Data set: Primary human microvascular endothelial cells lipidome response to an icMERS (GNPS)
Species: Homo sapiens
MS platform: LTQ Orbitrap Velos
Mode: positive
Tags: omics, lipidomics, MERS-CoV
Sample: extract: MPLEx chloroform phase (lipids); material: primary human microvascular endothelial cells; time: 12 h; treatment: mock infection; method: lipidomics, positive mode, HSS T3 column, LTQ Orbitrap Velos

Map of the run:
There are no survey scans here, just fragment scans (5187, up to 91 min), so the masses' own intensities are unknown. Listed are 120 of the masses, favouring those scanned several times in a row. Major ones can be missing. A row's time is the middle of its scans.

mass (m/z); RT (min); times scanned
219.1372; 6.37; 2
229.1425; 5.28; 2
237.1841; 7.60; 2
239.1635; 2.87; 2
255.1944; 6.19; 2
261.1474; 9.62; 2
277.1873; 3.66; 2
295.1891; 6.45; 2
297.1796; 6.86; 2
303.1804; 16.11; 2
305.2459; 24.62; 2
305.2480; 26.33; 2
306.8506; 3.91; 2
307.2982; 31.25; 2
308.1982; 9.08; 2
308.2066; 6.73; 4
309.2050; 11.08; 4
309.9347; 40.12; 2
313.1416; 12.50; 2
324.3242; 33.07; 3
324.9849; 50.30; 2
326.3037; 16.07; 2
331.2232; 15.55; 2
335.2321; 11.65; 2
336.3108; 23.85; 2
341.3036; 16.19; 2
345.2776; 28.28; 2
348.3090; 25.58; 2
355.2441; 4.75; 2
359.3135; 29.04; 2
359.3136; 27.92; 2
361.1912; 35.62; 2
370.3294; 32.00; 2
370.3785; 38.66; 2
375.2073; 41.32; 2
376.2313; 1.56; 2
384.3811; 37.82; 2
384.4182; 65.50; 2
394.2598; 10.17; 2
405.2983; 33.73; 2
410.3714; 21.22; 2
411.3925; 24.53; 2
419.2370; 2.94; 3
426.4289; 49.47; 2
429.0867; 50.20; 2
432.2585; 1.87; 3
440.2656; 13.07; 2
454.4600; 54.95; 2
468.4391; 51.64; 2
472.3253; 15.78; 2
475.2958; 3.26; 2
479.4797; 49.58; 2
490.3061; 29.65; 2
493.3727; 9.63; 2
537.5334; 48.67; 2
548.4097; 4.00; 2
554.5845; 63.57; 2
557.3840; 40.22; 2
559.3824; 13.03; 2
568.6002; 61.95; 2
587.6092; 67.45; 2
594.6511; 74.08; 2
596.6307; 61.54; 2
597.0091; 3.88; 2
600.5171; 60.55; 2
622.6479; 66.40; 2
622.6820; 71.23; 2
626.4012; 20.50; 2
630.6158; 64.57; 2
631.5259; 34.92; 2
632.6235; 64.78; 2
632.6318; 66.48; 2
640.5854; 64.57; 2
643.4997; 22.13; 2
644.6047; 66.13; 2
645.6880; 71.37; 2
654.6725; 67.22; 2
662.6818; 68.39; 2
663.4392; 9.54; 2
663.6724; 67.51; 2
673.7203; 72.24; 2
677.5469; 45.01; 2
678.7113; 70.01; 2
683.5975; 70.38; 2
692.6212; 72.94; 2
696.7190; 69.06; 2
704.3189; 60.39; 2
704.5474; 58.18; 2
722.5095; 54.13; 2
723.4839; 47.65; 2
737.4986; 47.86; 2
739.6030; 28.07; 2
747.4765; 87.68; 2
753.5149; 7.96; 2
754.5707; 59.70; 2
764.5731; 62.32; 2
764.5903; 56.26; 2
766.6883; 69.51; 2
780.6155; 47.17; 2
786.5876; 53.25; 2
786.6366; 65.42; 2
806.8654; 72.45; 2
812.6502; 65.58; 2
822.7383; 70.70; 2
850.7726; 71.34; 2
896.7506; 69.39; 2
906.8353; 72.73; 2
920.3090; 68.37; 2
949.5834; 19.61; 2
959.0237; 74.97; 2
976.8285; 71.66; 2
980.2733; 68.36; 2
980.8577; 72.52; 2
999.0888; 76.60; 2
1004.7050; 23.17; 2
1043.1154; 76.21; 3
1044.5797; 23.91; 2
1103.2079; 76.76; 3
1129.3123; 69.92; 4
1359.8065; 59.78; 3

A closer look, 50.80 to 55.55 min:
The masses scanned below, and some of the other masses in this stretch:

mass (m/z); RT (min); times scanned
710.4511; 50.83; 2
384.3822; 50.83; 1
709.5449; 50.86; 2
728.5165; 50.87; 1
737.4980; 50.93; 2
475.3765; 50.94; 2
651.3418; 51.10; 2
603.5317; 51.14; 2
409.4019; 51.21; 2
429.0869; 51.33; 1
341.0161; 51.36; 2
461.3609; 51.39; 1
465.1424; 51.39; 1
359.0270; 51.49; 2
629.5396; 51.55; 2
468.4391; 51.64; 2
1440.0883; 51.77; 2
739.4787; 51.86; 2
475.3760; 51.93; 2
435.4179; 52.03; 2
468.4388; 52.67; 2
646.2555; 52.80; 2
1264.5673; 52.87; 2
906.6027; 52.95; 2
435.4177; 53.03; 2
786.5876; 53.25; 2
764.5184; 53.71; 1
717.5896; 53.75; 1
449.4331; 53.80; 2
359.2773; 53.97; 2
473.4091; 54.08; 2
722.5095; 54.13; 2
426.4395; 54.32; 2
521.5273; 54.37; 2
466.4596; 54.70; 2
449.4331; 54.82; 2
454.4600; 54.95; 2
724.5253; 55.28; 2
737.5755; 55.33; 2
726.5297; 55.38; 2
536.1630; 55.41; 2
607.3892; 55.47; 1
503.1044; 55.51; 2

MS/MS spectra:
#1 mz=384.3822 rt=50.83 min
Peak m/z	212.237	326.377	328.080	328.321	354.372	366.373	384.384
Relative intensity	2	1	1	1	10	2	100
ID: Composition C24H50NO2+; not identified further.
Fragment ions:
  212.237 = C14H30N+
  326.377 = C22H48N+
  328.321 = C20H42NO2+
  354.372 = C23H48NO+
  366.373 = C24H48NO+
  384.384 = C24H50NO2+ precursor

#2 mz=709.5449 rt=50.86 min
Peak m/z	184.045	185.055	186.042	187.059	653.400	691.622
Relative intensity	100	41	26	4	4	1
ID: Best ion formula, uncertain: C37H78N2O8P+. A better scan would help confirm this.

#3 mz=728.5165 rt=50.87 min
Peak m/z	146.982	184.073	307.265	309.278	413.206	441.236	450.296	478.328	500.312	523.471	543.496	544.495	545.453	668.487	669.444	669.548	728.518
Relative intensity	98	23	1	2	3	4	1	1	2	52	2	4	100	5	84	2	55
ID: C38H76NNaO8P+; most likely C38H76NO8P as [M+Na]+. No structure assigned. Likely class: Glycerophospholipids.
Fragment ions:
  146.982 = C2H5NaO4P+
  523.471 = C33H63O4+
  669.444 = C35H67NaO8P+
  728.518 = C38H76NNaO8P+ precursor

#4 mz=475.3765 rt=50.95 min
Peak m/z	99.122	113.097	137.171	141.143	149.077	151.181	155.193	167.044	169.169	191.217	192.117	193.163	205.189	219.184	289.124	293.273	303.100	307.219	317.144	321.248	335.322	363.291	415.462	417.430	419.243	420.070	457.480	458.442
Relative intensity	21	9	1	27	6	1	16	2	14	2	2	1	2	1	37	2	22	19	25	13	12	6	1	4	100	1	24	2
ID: Best ion formula, uncertain: C30H51O4+. A better scan would help confirm this. Some main peaks are unassigned, so the spectrum may be mixed.

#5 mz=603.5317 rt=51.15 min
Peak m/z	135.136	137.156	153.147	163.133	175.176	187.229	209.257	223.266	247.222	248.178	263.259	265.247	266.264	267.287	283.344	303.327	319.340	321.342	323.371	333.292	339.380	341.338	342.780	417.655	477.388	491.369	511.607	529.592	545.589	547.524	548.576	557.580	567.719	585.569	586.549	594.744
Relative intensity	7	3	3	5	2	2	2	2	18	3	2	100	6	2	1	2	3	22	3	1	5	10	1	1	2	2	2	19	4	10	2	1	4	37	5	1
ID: Composition C39H71O4+; not identified further. A better scan would help confirm this.

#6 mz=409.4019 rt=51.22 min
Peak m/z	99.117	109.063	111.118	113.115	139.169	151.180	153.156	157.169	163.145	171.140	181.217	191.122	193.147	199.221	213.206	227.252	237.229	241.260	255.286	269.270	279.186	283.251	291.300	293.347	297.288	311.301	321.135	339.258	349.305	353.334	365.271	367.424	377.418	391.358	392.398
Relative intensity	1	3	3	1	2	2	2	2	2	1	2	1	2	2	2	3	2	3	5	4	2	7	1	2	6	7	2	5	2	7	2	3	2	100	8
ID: Composition C27H53O2+; not identified further. A better scan would help confirm this. Some main peaks are unassigned, so the spectrum may be mixed.

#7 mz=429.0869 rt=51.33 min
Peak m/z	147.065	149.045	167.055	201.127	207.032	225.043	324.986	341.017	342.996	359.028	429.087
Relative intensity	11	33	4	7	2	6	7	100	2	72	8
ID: Reads as siloxane background ion.

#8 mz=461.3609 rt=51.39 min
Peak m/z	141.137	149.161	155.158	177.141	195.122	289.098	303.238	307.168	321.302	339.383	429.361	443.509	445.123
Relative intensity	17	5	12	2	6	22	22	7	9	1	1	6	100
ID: Best ion formula, uncertain: C29H49O4+. A better scan would help confirm this. Some main peaks are unassigned, so the spectrum may be mixed.

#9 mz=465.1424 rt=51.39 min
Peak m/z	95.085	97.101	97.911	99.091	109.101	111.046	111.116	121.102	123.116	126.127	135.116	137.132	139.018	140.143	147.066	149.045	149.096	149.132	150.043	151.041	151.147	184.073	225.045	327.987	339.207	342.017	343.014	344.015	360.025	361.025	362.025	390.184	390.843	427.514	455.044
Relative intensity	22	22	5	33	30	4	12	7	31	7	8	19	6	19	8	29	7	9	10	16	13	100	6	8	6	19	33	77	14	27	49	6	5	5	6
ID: Low-mass fragments fit 151.147 C11H19+, 149.132 C11H17+, 149.096 C10H13O+, 140.143 C9H18N+, 137.132 C10H17+, 135.116 C10H15+, 126.127 C8H16N+, 123.116 C9H15+, 111.116 C8H15+, 109.101 C8H13+, 99.091 C5H11N2+, 97.101 C7H13+, 95.085 C7H11+.

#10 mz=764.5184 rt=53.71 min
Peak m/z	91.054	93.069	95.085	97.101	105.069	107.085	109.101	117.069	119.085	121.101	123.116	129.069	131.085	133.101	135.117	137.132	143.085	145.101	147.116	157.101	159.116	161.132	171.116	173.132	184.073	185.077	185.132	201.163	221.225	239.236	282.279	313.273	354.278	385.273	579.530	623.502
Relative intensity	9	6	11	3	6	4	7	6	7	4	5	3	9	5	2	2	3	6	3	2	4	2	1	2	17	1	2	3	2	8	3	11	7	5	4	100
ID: Composition C43H75NO8P+; not identified further. Likely class: Glycerophospholipids.
Fragment ions:
  91.054 = C7H7+
  93.069 = C7H9+
  95.085 = C7H11+
  105.069 = C8H9+
  109.101 = C8H13+
  117.069 = C9H9+
  119.085 = C9H11+
  123.116 = C9H15+
  131.085 = C10H11+
  133.101 = C10H13+
  145.101 = C11H13+
  159.116 = C12H15+
  184.073 = C5H15NO4P+
  239.236 = C16H31O+
  313.273 = C19H37O3+
  354.278 = C24H36NO+
  385.273 = C25H37O3+
  579.530 = C37H71O4+
  623.502 = C41H67O4+

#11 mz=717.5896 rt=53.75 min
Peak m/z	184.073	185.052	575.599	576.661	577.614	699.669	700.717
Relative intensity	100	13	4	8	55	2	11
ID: sphingomyelin; SM 35:1;O2; C40H81N2O6P; [M+H]+. Sum composition; the individual chains are not resolved.
Fragment ions:
  184.073 = C5H15NO4P+

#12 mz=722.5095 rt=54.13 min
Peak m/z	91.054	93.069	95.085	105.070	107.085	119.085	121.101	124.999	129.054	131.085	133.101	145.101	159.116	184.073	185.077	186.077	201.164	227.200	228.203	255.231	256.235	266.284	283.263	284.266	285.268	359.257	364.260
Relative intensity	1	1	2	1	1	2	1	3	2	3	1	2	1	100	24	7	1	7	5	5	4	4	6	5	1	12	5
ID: Composition C41H73NO7P+; not identified further. Likely class: Glycerophospholipids.
Fragment ions:
  184.073 = C5H15NO4P+
  227.200 = C14H27O2+
  255.231 = C16H31O2+
  283.263 = C18H35O2+
  359.257 = C23H35O3+
  364.260 = C18H39NO4P+

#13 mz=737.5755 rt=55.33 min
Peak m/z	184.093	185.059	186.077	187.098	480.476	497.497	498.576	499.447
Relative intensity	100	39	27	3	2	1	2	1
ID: Best ion formula, uncertain: C39H82N2O8P+. A better scan would help confirm this.

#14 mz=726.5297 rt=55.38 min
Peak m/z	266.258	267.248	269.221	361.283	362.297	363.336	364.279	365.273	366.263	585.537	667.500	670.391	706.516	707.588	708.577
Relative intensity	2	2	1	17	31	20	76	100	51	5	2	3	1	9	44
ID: Best ion formula, uncertain: C41H75NO7P+. The selected precursor is its M+2 isotope peak.

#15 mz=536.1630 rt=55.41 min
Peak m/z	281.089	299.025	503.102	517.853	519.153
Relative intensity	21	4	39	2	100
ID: Reads as siloxane background ion. A better scan would help confirm this.

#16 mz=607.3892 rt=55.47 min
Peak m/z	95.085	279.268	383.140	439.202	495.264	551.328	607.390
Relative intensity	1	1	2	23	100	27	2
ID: C38H56O4P+; most likely C38H55O4P as [M+H]+. No structure assigned. Likely class: Organic phosphoric acids and derivatives.
Structure candidates for C38H55O4P [M+H]+, most likely first:
  16% CC(C)(C)c1ccc(OP(=O)(Oc2ccc(C(C)(C)C)cc2C(C)(C)C)Oc2ccc(C(C)(C)C)cc2C(C)(C)C)cc1 (in silico)
  4% (2-tert-butylphenyl) bis(2,4-ditert-butylphenyl) phosphate, CC(C)(C)c1ccc(OP(=O)(Oc2ccccc2C(C)(C)C)Oc2ccc(C(C)(C)C)cc2C(C)(C)C)c(C(C)(C)C)c1
  80% none of these
Fragment ions:
  439.202 = C26H32O4P+
  495.264 = C30H40O4P+
  551.328 = C34H48O4P+
  607.390 = C38H56O4P+ precursor

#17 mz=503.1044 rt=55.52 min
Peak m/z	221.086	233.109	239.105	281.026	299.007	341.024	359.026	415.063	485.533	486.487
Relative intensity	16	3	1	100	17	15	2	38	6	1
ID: Reads as siloxane background ion. A better scan would help confirm this.

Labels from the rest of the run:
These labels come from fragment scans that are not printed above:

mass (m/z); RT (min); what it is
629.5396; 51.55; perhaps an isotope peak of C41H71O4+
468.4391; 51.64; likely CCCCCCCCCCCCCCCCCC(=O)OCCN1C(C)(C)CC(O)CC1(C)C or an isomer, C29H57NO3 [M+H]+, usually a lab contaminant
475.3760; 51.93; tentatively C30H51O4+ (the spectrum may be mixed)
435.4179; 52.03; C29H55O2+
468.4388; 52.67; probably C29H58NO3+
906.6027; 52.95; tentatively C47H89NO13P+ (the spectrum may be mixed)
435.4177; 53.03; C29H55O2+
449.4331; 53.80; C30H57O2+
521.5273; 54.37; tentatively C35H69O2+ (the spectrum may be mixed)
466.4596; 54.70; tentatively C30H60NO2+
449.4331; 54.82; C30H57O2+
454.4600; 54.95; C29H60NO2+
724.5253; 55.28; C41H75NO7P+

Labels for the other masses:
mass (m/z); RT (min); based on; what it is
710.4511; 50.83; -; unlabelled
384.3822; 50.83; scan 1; C24H50NO2+
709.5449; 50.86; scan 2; tentatively C37H78N2O8P+
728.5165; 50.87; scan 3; probably C38H76NO8P [M+Na]+
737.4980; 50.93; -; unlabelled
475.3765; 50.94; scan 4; tentatively C30H51O4+ (the spectrum may be mixed)
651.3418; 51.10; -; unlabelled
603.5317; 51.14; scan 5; probably C39H71O4+
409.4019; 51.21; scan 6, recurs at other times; probably C27H53O2+ (the spectrum may be mixed) (perhaps background, or a peak's tail)
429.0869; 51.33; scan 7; probably a siloxane background ion
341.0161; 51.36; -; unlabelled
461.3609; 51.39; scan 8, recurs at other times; tentatively C29H49O4+ (the spectrum may be mixed) (perhaps background, or a peak's tail)
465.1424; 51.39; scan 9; unlabelled
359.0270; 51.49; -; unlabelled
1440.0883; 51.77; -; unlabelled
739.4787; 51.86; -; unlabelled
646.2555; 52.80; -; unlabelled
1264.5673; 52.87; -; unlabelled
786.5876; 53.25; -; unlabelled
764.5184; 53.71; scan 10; C43H75NO8P+
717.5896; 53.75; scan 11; SM 35:1;O2, C40H81N2O6P [M+H]+
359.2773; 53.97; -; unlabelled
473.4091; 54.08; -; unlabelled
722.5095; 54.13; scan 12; C41H73NO7P+
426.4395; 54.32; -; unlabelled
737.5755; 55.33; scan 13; tentatively C39H82N2O8P+
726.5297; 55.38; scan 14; perhaps an isotope peak of C41H75NO7P+
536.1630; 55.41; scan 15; probably a siloxane background ion
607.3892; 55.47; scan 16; probably C38H55O4P [M+H]+
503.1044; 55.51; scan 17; probably a siloxane background ion